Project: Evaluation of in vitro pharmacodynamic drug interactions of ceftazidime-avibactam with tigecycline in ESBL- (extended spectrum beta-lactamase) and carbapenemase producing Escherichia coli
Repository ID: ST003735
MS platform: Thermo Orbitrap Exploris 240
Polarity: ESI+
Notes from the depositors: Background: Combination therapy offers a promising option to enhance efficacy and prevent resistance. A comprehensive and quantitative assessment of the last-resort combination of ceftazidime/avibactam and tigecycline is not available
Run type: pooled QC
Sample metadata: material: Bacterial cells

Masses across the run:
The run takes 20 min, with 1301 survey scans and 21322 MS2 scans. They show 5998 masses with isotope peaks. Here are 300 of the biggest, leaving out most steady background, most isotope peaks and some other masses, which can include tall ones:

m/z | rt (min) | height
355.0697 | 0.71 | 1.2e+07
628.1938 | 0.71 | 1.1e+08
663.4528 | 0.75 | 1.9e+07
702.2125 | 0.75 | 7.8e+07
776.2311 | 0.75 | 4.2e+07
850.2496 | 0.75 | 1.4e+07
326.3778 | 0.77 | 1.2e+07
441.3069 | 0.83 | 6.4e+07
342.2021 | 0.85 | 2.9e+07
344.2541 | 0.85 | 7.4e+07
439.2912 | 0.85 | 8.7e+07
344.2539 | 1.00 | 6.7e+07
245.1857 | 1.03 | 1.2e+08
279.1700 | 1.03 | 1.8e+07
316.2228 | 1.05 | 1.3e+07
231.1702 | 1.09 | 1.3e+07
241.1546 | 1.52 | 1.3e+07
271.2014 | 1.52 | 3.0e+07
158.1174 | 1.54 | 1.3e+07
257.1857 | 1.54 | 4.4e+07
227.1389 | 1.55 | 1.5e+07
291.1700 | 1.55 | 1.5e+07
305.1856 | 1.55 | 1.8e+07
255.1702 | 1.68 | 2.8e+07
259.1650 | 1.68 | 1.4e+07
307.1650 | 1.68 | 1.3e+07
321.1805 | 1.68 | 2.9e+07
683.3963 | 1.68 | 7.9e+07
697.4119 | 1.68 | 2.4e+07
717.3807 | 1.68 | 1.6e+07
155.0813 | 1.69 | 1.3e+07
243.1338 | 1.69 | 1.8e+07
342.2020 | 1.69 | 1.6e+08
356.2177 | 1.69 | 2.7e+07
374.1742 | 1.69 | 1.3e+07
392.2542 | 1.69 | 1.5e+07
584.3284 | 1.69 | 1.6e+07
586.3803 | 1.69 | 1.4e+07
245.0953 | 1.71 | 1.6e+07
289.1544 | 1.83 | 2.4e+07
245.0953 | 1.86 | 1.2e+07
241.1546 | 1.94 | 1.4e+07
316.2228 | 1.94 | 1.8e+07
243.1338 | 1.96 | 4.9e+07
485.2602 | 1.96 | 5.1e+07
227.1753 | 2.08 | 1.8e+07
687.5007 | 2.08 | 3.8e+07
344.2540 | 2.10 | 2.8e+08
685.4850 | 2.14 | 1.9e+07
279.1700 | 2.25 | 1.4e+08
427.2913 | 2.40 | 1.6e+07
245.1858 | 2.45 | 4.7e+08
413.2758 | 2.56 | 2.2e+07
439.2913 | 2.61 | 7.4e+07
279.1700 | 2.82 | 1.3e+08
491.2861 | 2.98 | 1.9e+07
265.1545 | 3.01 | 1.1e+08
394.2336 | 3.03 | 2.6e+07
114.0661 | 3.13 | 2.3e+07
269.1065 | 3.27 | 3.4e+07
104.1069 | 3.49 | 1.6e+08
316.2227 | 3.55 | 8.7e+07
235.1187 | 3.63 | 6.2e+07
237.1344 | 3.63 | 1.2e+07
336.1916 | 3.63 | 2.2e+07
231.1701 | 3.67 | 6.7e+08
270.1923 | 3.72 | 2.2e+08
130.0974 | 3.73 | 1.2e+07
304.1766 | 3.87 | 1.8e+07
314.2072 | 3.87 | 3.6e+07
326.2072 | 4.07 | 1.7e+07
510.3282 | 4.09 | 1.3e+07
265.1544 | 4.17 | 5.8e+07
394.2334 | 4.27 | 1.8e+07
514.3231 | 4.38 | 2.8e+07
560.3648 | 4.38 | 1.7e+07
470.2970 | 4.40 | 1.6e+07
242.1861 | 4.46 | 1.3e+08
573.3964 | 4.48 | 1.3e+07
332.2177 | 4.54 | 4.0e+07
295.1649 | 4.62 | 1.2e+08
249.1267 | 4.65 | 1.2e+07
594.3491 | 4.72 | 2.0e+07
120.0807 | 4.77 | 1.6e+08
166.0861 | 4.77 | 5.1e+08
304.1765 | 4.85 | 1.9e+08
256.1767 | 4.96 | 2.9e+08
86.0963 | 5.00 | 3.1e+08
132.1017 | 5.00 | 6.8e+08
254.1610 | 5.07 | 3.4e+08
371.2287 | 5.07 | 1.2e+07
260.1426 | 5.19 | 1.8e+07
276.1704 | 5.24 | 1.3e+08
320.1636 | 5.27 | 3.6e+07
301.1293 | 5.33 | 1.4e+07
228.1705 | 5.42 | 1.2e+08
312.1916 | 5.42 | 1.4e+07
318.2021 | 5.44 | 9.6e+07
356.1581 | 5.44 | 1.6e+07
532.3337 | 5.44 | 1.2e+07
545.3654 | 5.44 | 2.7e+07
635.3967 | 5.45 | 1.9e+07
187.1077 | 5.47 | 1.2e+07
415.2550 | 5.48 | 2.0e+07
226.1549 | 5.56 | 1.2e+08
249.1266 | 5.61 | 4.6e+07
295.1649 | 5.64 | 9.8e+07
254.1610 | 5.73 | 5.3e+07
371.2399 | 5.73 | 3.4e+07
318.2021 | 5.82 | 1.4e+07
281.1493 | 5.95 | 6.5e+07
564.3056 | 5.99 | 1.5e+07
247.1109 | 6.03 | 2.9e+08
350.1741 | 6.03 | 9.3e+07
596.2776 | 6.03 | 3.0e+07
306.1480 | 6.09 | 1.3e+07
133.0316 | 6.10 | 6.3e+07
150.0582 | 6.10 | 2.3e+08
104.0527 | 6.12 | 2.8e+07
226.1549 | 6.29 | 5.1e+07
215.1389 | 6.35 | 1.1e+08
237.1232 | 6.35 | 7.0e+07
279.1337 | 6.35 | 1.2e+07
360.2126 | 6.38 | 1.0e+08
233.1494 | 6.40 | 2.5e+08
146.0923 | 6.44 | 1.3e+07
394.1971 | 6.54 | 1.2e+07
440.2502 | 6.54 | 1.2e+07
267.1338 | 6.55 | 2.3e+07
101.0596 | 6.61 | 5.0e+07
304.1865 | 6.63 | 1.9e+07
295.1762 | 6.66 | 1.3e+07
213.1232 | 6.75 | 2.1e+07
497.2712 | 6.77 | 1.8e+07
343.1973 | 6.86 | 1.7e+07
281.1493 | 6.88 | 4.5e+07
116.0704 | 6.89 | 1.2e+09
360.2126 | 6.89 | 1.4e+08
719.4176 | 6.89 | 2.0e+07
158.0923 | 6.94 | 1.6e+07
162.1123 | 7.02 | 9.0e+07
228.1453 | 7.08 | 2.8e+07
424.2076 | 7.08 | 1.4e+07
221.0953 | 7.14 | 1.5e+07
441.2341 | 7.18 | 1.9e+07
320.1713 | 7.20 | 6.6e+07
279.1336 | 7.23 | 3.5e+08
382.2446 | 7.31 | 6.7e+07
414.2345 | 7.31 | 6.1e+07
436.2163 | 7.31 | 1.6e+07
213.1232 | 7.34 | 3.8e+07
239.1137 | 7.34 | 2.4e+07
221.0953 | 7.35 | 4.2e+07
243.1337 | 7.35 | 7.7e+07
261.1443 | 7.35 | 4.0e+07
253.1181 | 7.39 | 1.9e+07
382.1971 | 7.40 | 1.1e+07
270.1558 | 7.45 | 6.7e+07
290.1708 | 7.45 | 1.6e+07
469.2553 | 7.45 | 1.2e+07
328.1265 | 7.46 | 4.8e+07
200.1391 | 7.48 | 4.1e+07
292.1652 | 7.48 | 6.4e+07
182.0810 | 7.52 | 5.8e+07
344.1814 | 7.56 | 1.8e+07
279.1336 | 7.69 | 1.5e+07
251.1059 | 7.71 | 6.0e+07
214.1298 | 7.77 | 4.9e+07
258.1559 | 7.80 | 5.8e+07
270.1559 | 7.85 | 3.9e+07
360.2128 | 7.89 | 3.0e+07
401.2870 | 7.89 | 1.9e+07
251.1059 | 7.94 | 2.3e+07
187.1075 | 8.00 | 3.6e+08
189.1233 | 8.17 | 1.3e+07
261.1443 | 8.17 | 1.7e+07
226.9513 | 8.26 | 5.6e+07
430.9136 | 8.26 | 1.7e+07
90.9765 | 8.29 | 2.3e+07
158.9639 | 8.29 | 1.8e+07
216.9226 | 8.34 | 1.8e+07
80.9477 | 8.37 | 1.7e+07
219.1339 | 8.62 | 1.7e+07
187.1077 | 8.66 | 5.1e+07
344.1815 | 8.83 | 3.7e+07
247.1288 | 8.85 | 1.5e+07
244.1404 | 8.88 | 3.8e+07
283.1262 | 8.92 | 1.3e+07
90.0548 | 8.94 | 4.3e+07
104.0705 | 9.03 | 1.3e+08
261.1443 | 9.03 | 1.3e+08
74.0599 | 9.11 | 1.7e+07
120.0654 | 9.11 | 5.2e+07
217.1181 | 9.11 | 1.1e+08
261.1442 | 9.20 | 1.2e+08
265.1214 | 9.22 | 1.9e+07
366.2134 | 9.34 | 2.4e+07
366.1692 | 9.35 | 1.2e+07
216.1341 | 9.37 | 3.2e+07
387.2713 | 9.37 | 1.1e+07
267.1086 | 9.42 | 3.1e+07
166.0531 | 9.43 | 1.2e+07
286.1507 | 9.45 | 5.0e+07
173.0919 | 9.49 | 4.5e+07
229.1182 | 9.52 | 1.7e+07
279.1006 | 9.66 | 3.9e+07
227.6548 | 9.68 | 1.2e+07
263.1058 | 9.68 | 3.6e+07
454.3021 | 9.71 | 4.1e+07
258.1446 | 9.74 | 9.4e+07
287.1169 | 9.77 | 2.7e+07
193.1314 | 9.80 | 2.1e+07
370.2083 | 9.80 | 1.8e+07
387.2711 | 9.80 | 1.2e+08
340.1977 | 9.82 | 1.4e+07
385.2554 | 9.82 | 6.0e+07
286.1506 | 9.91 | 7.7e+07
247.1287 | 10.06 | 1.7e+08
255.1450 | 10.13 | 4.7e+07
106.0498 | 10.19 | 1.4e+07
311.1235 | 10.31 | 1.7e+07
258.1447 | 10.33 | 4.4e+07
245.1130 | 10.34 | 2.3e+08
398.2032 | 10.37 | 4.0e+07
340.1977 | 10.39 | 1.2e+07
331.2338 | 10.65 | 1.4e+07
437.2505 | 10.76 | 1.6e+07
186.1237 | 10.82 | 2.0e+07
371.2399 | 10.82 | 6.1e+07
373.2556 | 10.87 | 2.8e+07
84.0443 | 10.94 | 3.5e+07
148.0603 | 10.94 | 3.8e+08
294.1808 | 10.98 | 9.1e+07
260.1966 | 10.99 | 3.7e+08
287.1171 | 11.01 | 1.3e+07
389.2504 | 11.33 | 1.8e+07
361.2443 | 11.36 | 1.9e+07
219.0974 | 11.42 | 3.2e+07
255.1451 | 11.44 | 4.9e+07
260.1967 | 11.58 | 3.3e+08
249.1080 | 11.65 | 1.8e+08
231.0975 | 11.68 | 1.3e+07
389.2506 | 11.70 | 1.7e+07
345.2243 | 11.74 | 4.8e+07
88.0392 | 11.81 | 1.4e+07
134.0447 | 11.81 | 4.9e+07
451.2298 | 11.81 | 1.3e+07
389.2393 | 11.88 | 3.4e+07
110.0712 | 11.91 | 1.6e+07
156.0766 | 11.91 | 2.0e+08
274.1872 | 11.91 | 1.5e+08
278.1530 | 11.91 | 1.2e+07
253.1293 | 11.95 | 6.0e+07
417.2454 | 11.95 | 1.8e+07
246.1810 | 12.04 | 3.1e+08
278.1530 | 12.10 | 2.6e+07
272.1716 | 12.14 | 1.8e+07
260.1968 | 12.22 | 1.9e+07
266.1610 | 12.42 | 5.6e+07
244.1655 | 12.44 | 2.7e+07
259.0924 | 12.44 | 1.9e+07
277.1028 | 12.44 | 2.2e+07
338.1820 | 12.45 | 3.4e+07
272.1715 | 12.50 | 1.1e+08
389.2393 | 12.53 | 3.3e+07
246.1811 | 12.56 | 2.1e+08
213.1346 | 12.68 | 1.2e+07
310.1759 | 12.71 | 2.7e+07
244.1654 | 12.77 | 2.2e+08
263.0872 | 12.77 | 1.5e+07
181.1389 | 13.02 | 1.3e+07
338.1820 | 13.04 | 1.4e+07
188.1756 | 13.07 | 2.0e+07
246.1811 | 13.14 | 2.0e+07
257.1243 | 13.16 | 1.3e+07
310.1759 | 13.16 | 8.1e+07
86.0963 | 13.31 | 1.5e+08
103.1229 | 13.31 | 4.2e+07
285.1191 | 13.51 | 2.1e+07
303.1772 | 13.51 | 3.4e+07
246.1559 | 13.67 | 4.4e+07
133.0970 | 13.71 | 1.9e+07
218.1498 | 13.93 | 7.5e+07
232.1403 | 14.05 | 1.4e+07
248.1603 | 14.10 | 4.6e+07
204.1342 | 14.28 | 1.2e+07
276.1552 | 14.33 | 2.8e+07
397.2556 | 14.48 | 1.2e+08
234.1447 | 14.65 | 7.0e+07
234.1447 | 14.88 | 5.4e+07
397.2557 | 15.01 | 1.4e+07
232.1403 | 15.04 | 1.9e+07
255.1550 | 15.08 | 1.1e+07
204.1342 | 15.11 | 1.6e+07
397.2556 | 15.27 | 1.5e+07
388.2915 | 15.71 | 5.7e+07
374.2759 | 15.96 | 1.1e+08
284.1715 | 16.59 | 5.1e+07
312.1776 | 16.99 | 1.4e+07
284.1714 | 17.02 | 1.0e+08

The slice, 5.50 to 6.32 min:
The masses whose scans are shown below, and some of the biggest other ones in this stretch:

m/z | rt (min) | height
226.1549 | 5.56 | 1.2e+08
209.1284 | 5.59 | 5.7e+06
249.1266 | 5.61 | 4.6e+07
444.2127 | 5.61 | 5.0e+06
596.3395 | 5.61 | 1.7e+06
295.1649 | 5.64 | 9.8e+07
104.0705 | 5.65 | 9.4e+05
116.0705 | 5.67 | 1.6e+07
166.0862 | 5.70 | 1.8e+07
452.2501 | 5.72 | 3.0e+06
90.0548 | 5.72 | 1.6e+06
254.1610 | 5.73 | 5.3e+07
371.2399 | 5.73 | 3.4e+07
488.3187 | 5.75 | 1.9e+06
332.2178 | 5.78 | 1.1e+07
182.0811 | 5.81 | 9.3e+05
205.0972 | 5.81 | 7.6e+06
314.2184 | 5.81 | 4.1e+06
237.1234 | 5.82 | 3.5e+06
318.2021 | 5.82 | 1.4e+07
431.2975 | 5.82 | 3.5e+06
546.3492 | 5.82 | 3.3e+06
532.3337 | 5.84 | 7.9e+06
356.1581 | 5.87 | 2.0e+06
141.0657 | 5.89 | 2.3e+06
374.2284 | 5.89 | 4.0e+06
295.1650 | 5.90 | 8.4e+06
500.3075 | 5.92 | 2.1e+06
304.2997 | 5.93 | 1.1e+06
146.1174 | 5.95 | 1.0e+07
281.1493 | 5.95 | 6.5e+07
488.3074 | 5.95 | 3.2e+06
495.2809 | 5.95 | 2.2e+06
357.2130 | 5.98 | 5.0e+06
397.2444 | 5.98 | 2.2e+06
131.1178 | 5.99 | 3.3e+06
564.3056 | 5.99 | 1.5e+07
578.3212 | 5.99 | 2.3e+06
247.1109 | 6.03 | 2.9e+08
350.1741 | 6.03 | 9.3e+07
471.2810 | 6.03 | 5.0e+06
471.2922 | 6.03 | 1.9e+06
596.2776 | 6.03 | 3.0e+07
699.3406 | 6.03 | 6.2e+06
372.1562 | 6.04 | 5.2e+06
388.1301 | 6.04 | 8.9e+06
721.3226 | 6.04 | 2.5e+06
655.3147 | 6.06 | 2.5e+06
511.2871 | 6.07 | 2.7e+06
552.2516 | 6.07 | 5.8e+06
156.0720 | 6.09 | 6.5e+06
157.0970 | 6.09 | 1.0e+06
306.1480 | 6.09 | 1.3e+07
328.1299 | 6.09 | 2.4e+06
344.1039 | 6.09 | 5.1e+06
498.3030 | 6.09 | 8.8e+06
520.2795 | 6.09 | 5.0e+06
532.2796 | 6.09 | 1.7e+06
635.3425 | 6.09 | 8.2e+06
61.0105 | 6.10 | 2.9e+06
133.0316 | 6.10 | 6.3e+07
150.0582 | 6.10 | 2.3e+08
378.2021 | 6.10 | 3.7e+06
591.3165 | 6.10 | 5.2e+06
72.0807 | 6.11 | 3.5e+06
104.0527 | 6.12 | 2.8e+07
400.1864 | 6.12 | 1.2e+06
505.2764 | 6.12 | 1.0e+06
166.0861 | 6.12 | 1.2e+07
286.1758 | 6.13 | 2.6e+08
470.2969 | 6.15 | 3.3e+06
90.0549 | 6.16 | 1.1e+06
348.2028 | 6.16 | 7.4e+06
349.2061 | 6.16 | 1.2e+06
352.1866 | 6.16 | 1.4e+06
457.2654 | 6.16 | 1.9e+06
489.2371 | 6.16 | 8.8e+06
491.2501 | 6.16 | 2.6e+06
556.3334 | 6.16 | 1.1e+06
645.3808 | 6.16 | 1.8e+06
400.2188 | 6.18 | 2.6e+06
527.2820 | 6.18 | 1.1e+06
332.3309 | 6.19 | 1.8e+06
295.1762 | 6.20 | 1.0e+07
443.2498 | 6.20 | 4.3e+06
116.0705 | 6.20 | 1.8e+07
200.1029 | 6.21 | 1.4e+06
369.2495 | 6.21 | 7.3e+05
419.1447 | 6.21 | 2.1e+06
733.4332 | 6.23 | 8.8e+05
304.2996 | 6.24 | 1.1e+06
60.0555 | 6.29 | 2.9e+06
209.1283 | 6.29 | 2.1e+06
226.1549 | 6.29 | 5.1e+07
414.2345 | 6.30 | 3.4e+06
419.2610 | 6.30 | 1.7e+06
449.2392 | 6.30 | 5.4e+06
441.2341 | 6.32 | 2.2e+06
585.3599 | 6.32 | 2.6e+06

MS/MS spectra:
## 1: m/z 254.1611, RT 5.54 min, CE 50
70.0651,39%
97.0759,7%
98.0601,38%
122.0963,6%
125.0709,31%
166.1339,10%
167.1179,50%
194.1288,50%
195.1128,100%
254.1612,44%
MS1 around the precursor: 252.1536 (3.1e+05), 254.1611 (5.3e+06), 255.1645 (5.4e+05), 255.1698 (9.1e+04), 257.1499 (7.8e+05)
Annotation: The ion is C11H20N5O2+. (p = 1.00) Class: Carboxylic acids and derivatives.

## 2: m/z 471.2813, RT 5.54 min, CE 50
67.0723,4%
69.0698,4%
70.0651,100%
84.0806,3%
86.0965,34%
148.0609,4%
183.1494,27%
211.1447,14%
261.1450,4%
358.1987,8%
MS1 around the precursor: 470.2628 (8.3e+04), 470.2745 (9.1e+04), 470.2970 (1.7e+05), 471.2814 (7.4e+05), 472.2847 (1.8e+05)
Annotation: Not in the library, but it fragments like diprotin A (CCC(C)C(N)C(=O)N1CCCC1C(=O)NC(C(=O)O)C(C)CC) offset by +129.0426 = +C5H7NO3. Likely C22H38N4O7, observed as [M+H]+. The formula is firmer than the structure.

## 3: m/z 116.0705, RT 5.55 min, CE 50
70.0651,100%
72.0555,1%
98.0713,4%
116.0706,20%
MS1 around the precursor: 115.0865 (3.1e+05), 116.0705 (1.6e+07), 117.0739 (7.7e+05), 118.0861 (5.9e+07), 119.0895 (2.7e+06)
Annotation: The ion is C5H10NO2+. (p = 1.00) Class: Carboxylic acids and derivatives. Possibly formed in the source.

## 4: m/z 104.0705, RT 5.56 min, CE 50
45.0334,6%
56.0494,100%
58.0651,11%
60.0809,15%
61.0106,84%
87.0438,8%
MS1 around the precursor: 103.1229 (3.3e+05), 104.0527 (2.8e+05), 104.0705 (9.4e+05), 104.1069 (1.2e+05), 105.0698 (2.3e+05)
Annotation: Ion C4H10NO2+, likely [M+H]+ of C4H9NO2; structure open. (p = 0.99)

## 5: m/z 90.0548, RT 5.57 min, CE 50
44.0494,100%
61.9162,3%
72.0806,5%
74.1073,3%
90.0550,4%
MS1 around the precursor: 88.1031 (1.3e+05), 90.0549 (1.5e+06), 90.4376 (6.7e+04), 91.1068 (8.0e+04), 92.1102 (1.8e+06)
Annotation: The ion is C3H8NO2+. Possibly formed in the source. (p = 1.00)

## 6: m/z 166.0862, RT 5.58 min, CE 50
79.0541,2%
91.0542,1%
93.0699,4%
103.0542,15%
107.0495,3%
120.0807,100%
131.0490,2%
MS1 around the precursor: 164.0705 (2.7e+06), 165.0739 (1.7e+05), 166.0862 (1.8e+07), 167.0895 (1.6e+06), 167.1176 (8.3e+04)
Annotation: [M+H]+, C9H11NO2, NC(Cc1ccccc1)C(=O)O, Phenylalanine [level 2]. Compound class: Carboxylic acids and derivatives.

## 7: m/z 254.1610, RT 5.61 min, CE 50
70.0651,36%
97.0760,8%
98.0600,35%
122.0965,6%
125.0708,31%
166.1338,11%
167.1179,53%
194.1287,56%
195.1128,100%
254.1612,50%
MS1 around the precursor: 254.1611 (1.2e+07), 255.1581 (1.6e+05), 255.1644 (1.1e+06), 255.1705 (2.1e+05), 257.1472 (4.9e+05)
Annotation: The ion is C11H20N5O2+. (p = 1.00) Class: Carboxylic acids and derivatives.

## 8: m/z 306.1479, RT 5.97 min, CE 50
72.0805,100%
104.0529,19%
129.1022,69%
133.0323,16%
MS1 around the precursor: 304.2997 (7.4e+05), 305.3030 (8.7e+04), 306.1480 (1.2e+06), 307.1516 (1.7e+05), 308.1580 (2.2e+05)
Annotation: Ion C12H24N3O4S+, likely [M+H]+ of C12H23N3O4S; structure open. (p = 1.00). Class: Carboxylic acids and derivatives.
Candidates for C12H23N3O4S [M+H]+, with the chance of each:
- Gly-Val-Met, CSCCC(NC(=O)C(NC(=O)CN)C(C)C)C(=O)O: 10%
- other: 90%

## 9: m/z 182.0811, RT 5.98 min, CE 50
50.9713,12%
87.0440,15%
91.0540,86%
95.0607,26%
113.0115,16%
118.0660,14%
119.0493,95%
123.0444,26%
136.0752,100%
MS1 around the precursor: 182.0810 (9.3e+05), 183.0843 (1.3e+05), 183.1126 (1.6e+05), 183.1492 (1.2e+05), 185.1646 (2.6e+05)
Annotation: [M+H]+ of C9H11NO3. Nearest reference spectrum Tyrosine, C(c1ccc(O)cc1)C(N)C(=O)O; the fit is partial, so an isomer is as likely. The spectrum does not separate it from 3-Hydroxyphenylalanine (NC(Cc1cccc(O)c1)C(=O)O). Class: Organic acids and derivatives / Carboxylic acids and derivatives.

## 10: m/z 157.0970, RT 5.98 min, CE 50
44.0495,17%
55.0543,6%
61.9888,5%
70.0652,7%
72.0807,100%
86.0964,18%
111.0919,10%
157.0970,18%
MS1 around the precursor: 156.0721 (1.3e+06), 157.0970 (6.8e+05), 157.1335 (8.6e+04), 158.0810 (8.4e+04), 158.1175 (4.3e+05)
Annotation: Ion C7H13N2O2+, likely [M+H]+ of C7H12N2O2; structure open. (p = 0.91)

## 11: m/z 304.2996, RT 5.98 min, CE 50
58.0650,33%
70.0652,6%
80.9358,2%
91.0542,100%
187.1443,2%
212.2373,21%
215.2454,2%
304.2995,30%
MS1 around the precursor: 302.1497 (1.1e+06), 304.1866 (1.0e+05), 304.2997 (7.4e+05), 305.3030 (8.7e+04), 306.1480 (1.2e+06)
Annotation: The ion is C21H38N+. (p = 1.00) Class: Benzene and substituted derivatives.

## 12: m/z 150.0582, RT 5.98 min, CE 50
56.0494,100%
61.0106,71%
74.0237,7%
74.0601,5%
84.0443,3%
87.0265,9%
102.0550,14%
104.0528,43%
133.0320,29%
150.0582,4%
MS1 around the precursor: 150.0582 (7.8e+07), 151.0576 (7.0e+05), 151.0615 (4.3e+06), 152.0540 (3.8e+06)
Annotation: Neutral formula C5H11NO2S ([M+H]+); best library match Methionine, SMILES CSCCC(N)C(=O)O. Belongs to Organic acids and derivatives > Carboxylic acids and derivatives.

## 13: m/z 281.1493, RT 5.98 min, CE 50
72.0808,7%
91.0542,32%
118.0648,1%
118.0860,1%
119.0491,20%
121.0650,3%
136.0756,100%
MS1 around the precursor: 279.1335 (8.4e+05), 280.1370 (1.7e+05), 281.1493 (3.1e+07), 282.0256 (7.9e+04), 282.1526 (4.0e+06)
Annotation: [M+H]+, C14H20N2O4, CC(C)C(NC(=O)C(N)Cc1ccc(O)cc1)C(=O)O, Tyrosyl-Valine [level 2]. (Carboxylic acids and derivatives)

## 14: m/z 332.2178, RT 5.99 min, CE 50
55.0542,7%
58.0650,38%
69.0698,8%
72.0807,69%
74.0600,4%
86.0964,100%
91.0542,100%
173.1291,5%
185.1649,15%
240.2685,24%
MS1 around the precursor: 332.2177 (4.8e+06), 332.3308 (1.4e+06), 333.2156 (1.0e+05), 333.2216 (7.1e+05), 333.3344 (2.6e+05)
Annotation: Ion C15H30N3O5+, likely [M+H]+ of C15H29N3O5; structure open. (p = 0.96).
Candidates for C15H29N3O5 [M+H]+, with the chance of each:
- Ile-Thr-Val, CCC(C)C(N)C(=O)NC(C(=O)NC(C(=O)O)C(C)C)C(C)O: 50%
- Leu-Thr-Val, CC(C)CC(N)C(=O)NC(C(=O)NC(C(=O)O)C(C)C)C(C)O: 8%
- other: 42%

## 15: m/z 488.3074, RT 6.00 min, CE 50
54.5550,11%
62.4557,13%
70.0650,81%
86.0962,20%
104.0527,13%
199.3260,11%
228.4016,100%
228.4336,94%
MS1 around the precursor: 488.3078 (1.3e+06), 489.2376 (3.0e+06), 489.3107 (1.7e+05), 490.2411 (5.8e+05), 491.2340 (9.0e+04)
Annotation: The ion is C22H42N5O7+. This ion alone may not settle the call. Much of the strong signal is not assigned to this ion.

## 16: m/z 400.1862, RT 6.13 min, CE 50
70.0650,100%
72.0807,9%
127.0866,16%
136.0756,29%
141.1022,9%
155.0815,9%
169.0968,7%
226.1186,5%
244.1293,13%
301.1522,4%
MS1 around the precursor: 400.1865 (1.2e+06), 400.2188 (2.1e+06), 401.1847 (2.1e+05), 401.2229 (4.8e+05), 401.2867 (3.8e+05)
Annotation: Fragments with one fitting formula: 155.0815 C7H11N2O2+, 136.0756 C8H10NO+, 127.0866 C6H11N2O+, 72.0807 C4H10N+, 70.0650 C4H8N+. The spectrum may be mixed.

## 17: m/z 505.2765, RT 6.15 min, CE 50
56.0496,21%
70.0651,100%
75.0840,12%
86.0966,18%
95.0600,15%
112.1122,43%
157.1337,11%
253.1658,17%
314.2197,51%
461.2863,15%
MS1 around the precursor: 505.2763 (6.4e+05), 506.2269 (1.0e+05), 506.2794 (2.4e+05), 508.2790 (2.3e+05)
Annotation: Losses from the precursor: CO2 to 461.2863. Best ion formula, uncertain: C24H37N6O6+. (p = 0.68)

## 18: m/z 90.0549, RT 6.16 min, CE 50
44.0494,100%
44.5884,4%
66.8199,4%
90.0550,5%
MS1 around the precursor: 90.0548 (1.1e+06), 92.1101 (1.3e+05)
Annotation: Losses from the precursor: CH2O2 to 44.0494. Ion C3H8NO2+, likely [M+H]+ of C3H7NO2; structure open. A better scan would help confirm this. (p = 0.78).
Candidates for C3H7NO2 [M+H]+, with the chance of each:
- Alanine, CC(N)C(=O)O: 31%
- beta-Alanine, NCCC(=O)O: 3%
- Sarcosine, CNCC(=O)O: 3%
- other: 63%

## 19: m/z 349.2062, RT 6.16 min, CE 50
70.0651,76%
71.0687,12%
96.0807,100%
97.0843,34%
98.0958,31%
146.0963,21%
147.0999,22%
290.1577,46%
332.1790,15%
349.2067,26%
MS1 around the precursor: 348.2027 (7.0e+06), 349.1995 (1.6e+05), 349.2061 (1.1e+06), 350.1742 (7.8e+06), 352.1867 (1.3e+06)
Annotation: Losses from the precursor: NH3 to 332.1790. The ion is C17H26N5O3+. The selected precursor is its M+1 isotope peak. (p = 0.91)

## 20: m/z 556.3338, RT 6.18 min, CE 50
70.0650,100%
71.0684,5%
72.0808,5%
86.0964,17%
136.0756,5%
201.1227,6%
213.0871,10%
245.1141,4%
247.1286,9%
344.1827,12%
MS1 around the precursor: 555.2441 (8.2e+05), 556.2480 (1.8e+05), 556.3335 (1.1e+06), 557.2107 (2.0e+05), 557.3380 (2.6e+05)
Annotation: Ion C26H46N5O8+, likely [M+H]+ of C26H45N5O8; structure open. (p = 0.89)

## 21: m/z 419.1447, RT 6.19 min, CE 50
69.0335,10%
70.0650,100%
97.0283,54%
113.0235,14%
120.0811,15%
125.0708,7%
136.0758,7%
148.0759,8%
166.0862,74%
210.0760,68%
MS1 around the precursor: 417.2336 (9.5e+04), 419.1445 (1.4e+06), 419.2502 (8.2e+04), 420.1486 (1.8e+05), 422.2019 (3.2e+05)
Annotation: The ion at 210.0760 would be the monomer if this is a proton-bound dimer. Fragments with one fitting formula: 166.0862 C9H12NO2+, 120.0811 C8H10N+, 113.0235 C5H5O3+, 97.0283 C5H5O2+, 70.0650 C4H8N+. Ranked ion formulas (unconfirmed): C20H23N2O8+ 0.84. If right, neutral C20H22N2O8, [M+H]+.

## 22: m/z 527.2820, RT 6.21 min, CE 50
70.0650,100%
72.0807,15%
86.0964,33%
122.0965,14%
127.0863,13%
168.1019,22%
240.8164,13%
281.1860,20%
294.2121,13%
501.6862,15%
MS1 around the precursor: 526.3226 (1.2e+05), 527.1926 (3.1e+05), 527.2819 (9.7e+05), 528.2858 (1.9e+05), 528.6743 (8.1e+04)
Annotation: Fragments with one fitting formula: 168.1019 C9H14NO2+, 122.0965 C8H12N+, 86.0964 C5H12N+, 72.0807 C4H10N+, 70.0650 C4H8N+. Ranked ion formulas (unconfirmed): C23H39N6O8+ 0.25.

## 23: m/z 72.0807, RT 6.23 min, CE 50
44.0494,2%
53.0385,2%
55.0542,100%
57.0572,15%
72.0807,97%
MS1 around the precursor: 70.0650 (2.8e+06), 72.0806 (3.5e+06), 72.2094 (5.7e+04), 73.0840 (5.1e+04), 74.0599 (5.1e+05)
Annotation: Losses from the precursor: NH3 to 55.0542. The ion is C4H10N+. (p = 1.00)

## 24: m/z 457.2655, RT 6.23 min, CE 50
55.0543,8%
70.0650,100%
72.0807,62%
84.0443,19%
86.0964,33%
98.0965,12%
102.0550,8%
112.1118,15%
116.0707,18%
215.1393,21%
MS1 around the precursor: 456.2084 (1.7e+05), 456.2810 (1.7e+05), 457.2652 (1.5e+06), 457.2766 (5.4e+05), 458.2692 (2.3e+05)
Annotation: Ion C21H37N4O7+, likely [M+H]+ of C21H36N4O7; structure open. (p = 0.89)

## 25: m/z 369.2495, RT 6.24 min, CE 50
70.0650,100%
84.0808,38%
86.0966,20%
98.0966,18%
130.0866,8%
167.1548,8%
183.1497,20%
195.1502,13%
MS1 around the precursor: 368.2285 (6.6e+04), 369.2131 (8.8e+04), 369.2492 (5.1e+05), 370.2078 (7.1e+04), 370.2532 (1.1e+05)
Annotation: Best ion formula, uncertain: C18H33N4O4+. (p = 0.65)

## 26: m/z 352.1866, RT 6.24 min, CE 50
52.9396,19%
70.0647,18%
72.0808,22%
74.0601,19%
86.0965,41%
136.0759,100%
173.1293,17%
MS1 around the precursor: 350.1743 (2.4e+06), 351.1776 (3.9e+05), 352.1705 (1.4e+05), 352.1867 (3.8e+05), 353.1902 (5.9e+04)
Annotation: Ion C17H26N3O5+, likely [M+H]+ of C17H25N3O5; structure open. (p = 0.96).
Candidates for C17H25N3O5 [M+H]+, with the chance of each:
- Tyr-Leu-Gly, CC(C)CC(NC(=O)C(N)Cc1ccc(O)cc1)C(=O)NCC(=O)O: 6%
- Tyr-Ala-Val, CC(NC(=O)C(N)Cc1ccc(O)cc1)C(=O)NC(C(=O)O)C(C)C: 4%
- other: 90%

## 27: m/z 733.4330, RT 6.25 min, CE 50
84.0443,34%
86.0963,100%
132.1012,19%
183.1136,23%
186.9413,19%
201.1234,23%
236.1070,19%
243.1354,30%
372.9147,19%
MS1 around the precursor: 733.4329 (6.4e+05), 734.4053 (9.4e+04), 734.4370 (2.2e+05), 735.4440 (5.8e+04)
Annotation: Fragments with one fitting formula: 86.0963 C5H12N+, 84.0443 C4H6NO+.

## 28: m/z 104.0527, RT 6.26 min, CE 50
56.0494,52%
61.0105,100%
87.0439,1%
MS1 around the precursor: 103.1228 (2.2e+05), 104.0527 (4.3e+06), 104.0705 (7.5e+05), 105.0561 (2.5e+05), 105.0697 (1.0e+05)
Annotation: This mass peaks at the same time as that of scan 12, whose fragments include this mass, so it may be a piece formed before the scan. Going by this scan only: The ion is C4H10NS+. Possibly formed in the source. (p = 1.00)

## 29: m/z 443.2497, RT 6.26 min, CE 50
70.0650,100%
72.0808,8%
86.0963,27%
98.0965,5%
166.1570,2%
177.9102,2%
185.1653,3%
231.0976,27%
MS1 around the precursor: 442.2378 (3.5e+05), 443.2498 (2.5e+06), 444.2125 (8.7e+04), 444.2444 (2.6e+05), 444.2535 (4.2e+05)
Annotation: Ion C20H35N4O7+, likely [M+H]+ of C20H34N4O7; structure open. (p = 0.99).
Candidates for C20H34N4O7 [M+H]+, with the chance of each:
- CCC(C)C(N)C(=O)NC(C(=O)N1CCCC1C(=O)NC(CC(=O)O)C(=O)O)C(C)C (in silico): 8%
- CCC(C)C(NC(=O)C(N)C(C)C)C(=O)N1CCCC1C(=O)NC(CC(=O)O)C(=O)O (in silico): 3%
- other: 89%

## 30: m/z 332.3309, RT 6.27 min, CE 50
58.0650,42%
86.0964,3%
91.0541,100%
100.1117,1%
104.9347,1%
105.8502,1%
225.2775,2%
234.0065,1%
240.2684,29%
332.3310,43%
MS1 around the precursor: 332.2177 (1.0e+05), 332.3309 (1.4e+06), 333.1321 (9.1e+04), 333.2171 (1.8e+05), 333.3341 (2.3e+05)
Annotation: The ion is C23H42N+. (p = 1.00) Class: Benzene and substituted derivatives.

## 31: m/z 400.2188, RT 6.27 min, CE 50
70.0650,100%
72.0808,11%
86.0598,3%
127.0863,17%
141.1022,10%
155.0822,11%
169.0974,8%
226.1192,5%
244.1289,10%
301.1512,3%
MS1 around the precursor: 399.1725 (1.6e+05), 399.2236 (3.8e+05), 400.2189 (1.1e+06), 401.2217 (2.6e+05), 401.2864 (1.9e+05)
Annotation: Ion C17H30N5O6+, likely [M+H]+ of C17H29N5O6; structure open. (p = 0.99). Class: Polypeptides.
Candidates for C17H29N5O6 [M+H]+, with the chance of each:
- CC(NC(=O)C1CCCN1C(=O)CNC(=O)C(N)C(C)C)C(=O)NCC(=O)O (in silico): 20%
- other: 80%

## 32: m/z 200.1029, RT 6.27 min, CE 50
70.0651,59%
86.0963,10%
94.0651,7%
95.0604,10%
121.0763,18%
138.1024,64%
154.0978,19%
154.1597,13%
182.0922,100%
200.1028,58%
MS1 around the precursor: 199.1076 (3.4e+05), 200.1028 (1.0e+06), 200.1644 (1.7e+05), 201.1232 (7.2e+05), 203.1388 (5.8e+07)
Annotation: Ion C8H14N3O3+, likely [M+H]+ of C8H13N3O3; structure open. (p = 0.75) Class: Carboxylic acids and derivatives.

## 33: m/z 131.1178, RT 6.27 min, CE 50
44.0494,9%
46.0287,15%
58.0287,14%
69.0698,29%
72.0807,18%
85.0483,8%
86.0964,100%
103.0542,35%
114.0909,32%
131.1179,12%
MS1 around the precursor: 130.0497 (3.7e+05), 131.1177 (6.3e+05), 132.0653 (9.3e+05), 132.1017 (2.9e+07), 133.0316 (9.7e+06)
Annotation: Ion C6H15N2O+, likely [M+H]+ of C6H14N2O; structure open. (p = 0.96). Class: Carboxylic acids and derivatives.
Candidates for C6H14N2O [M+H]+, with the chance of each:
- N-(5-aminopentyl)formamide, NCCCCCNC=O: 45%
- other: 55%

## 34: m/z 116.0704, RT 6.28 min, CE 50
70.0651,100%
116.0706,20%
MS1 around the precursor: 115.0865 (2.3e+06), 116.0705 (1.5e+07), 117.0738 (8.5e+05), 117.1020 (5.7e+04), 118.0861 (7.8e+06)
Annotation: Losses from the precursor: CH2O2 to 70.0651. [M+H]+ of C5H9NO2, probably Proline, O=C(O)C1CCCN1. (p = 0.84). Class: Carboxylic acids and derivatives. A better scan would help confirm this.
Candidates for C5H9NO2 [M+H]+, with the chance of each:
- Proline, O=C(O)C1CCCN1: 84%
- other: 16%

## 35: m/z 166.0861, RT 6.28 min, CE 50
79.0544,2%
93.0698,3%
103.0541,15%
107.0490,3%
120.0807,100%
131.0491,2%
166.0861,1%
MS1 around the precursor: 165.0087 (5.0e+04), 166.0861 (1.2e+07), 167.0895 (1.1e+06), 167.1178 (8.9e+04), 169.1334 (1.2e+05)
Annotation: Level 2: Phenylalanine | C9H11NO2 | [M+H]+ | NC(Cc1ccccc1)C(=O)O. Class: Organic acids and derivatives / Carboxylic acids and derivatives.

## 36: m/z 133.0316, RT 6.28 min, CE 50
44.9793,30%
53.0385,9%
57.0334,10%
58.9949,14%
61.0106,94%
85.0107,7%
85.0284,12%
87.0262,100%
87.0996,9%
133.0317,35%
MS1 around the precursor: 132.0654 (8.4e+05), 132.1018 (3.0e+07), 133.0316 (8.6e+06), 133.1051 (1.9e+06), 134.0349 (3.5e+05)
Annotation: This mass peaks at the same time as that of scan 12, and the two masses fit one molecule, C5H11NO2S, as [M+H]+ there and [M+H-NH3]+ here. So this ion is probably C5H9O2S+.

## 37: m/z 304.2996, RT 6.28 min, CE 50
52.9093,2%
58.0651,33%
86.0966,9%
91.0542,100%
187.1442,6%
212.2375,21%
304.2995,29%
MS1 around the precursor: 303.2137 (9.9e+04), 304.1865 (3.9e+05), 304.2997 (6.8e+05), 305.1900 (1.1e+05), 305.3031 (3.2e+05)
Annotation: [M]+ of C21H38N: Benzododecinium, CCCCCCCCCCCC[N+](C)(C)Cc1ccccc1, or an isomer much like it. (p = 0.97) Class: Benzene and substituted derivatives.

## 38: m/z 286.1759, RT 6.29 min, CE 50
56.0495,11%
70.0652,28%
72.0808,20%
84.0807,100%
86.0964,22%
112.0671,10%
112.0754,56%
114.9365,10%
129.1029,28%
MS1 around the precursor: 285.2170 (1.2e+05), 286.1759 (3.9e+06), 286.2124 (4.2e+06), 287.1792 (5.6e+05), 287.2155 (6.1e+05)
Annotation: The ion is C13H24N3O4+. (p = 0.99) Class: Carboxylic acids and derivatives. Possibly formed in the source.

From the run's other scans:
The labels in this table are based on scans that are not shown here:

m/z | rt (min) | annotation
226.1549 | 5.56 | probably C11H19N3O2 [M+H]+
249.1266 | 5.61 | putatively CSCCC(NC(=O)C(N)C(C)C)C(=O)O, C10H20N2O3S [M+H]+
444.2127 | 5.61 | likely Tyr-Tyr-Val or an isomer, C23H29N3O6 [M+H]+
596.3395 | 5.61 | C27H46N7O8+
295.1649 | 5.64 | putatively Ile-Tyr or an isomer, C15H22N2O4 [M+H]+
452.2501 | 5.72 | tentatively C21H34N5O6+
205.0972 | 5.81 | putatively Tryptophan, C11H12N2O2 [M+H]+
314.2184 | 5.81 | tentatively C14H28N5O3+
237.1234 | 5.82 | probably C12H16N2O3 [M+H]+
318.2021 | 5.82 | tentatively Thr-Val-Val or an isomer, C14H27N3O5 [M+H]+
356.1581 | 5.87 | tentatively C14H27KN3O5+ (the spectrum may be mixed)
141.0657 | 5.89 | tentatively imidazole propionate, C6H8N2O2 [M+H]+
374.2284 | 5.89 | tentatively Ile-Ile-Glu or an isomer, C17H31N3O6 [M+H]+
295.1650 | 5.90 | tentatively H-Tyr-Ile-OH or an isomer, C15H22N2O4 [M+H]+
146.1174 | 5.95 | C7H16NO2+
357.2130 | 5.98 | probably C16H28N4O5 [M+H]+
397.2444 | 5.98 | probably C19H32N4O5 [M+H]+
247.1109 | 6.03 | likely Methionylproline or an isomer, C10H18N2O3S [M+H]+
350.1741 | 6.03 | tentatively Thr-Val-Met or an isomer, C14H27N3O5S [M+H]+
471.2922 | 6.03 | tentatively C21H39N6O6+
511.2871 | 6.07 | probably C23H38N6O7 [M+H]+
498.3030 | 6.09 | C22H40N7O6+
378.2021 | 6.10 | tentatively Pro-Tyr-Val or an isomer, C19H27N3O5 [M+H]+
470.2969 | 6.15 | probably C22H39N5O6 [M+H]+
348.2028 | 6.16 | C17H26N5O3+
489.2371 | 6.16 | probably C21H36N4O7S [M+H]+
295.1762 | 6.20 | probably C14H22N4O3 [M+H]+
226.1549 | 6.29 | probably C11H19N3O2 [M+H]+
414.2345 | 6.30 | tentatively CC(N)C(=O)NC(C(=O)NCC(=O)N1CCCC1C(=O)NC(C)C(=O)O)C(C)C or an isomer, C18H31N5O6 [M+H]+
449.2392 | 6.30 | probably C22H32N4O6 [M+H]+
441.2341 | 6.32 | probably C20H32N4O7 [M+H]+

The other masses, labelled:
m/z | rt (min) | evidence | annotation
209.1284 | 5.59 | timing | probably [M+H-NH3]+ of the molecule that gives 226.1549 (C11H19N3O2)
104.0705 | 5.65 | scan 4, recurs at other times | probably C4H9NO2 [M+H]+ (perhaps background, or a peak's tail)
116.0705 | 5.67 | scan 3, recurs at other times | C5H10NO2+ (perhaps background, or a peak's tail)
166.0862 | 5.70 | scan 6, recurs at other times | putatively Phenylalanine, C9H11NO2 [M+H]+ (perhaps background, or a peak's tail)
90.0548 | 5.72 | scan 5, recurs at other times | C3H8NO2+ (perhaps background, or a peak's tail)
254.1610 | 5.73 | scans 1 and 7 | C11H20N5O2+
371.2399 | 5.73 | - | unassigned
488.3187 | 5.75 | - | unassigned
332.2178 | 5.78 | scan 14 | probably C15H29N3O5 [M+H]+
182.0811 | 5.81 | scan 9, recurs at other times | tentatively Tyrosine or an isomer, C9H11NO3 [M+H]+ (perhaps background, or a peak's tail)
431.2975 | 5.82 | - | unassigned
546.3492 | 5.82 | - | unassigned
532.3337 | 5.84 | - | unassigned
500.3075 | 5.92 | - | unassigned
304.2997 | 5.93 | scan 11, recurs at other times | C21H38N+ (perhaps background, or a peak's tail)
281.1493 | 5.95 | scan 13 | putatively Tyrosyl-Valine, C14H20N2O4 [M+H]+
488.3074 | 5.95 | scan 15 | probably C22H42N5O7+ (the spectrum may be mixed)
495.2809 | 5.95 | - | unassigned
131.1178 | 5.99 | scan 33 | probably C6H14N2O [M+H]+
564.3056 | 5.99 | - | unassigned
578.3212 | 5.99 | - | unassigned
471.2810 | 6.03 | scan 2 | probably C22H38N4O7 [M+H]+
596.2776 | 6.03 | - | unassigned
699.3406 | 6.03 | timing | probably [2M+H]+ of the molecule that gives 350.1741 (tentatively Thr-Val-Met or an isomer)
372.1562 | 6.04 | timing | probably [M+Na]+ of the molecule that gives 350.1741 (tentatively Thr-Val-Met or an isomer)
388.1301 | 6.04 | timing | probably [M+K]+ of the molecule that gives 350.1741 (tentatively Thr-Val-Met or an isomer)
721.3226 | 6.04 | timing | probably [2M+Na]+ of the molecule that gives 350.1741 (tentatively Thr-Val-Met or an isomer)
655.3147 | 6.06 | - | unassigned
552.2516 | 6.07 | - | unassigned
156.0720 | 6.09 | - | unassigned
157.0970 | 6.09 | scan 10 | probably C7H12N2O2 [M+H]+
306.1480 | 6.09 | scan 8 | probably C12H23N3O4S [M+H]+
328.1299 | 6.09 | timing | probably [M+Na]+ of the molecule that gives 306.1480 (C12H23N3O4S)
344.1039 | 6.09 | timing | probably [M+K]+ of the molecule that gives 306.1480 (C12H23N3O4S)
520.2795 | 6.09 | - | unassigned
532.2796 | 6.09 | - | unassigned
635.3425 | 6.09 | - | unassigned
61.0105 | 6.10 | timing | probably an in-source fragment of the molecule that gives 150.0582 (putatively Methionine)
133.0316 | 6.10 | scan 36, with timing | probably [M+H-NH3]+ of the molecule that gives 150.0582 (putatively Methionine)
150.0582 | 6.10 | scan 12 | putatively Methionine, C5H11NO2S [M+H]+
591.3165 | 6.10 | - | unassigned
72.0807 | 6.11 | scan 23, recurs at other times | C4H10N+ (perhaps background, or a peak's tail)
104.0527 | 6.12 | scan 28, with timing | C4H10NS+, probably an in-source fragment of the molecule that gives 150.0582 (putatively Methionine)
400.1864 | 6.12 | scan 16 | unassigned
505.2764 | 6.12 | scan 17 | tentatively C24H37N6O6+
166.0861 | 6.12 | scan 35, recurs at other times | putatively Phenylalanine, C9H11NO2 [M+H]+ (perhaps background, or a peak's tail)
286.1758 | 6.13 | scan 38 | C13H24N3O4+
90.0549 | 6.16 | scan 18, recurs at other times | probably C3H7NO2 [M+H]+ (perhaps background, or a peak's tail)
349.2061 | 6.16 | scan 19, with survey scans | probably an isotope peak of 348.2028
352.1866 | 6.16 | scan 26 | probably C17H25N3O5 [M+H]+
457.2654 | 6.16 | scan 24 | probably C21H36N4O7 [M+H]+
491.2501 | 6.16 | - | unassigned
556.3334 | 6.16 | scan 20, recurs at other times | probably C26H45N5O8 [M+H]+ (perhaps background, or a peak's tail)
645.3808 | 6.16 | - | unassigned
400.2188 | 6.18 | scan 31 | probably C17H29N5O6 [M+H]+
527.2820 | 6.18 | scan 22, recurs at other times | unassigned (perhaps background, or a peak's tail)
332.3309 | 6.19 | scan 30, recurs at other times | C23H42N+ (perhaps background, or a peak's tail)
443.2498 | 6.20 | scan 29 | probably C20H34N4O7 [M+H]+
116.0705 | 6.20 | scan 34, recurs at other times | likely Proline, C5H9NO2 [M+H]+ (perhaps background, or a peak's tail)
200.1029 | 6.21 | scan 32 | probably C8H13N3O3 [M+H]+
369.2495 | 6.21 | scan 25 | tentatively C18H33N4O4+
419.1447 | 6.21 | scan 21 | unassigned
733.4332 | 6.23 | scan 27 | unassigned
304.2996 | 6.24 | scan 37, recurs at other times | Benzododecinium or an isomer, C21H38N [M]+, usually a lab contaminant (perhaps background, or a peak's tail)
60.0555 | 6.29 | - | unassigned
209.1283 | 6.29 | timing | probably [M+H-NH3]+ of the molecule that gives 226.1549 (C11H19N3O2)
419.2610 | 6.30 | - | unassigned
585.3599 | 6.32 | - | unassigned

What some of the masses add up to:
- At 5.56 min, 2 masses probably come from one molecule, C11H19N3O2: 226.1549 [M+H]+ and 209.1284 [M+H-NH3]+.
- At 6.03 min, 5 masses probably come from one molecule, tentatively Thr-Val-Met or an isomer (C14H27N3O5S): 350.1741 [M+H]+, 372.1562 [M+Na]+, 388.1301 [M+K]+, 699.3406 [2M+H]+ and 721.3226 [2M+Na]+.
- At 6.09 min, 3 masses probably come from one molecule, C12H23N3O4S: 306.1480 [M+H]+, 328.1299 [M+Na]+ and 344.1039 [M+K]+.
- At 6.10 min, 4 masses probably come from one molecule, putatively Methionine (C5H11NO2S): 150.0582 [M+H]+, 133.0316 [M+H-NH3]+, 61.0105 fragment and 104.0527 fragment.
- At 6.29 min, 2 masses probably come from one molecule, C11H19N3O2: 226.1549 [M+H]+ and 209.1283 [M+H-NH3]+.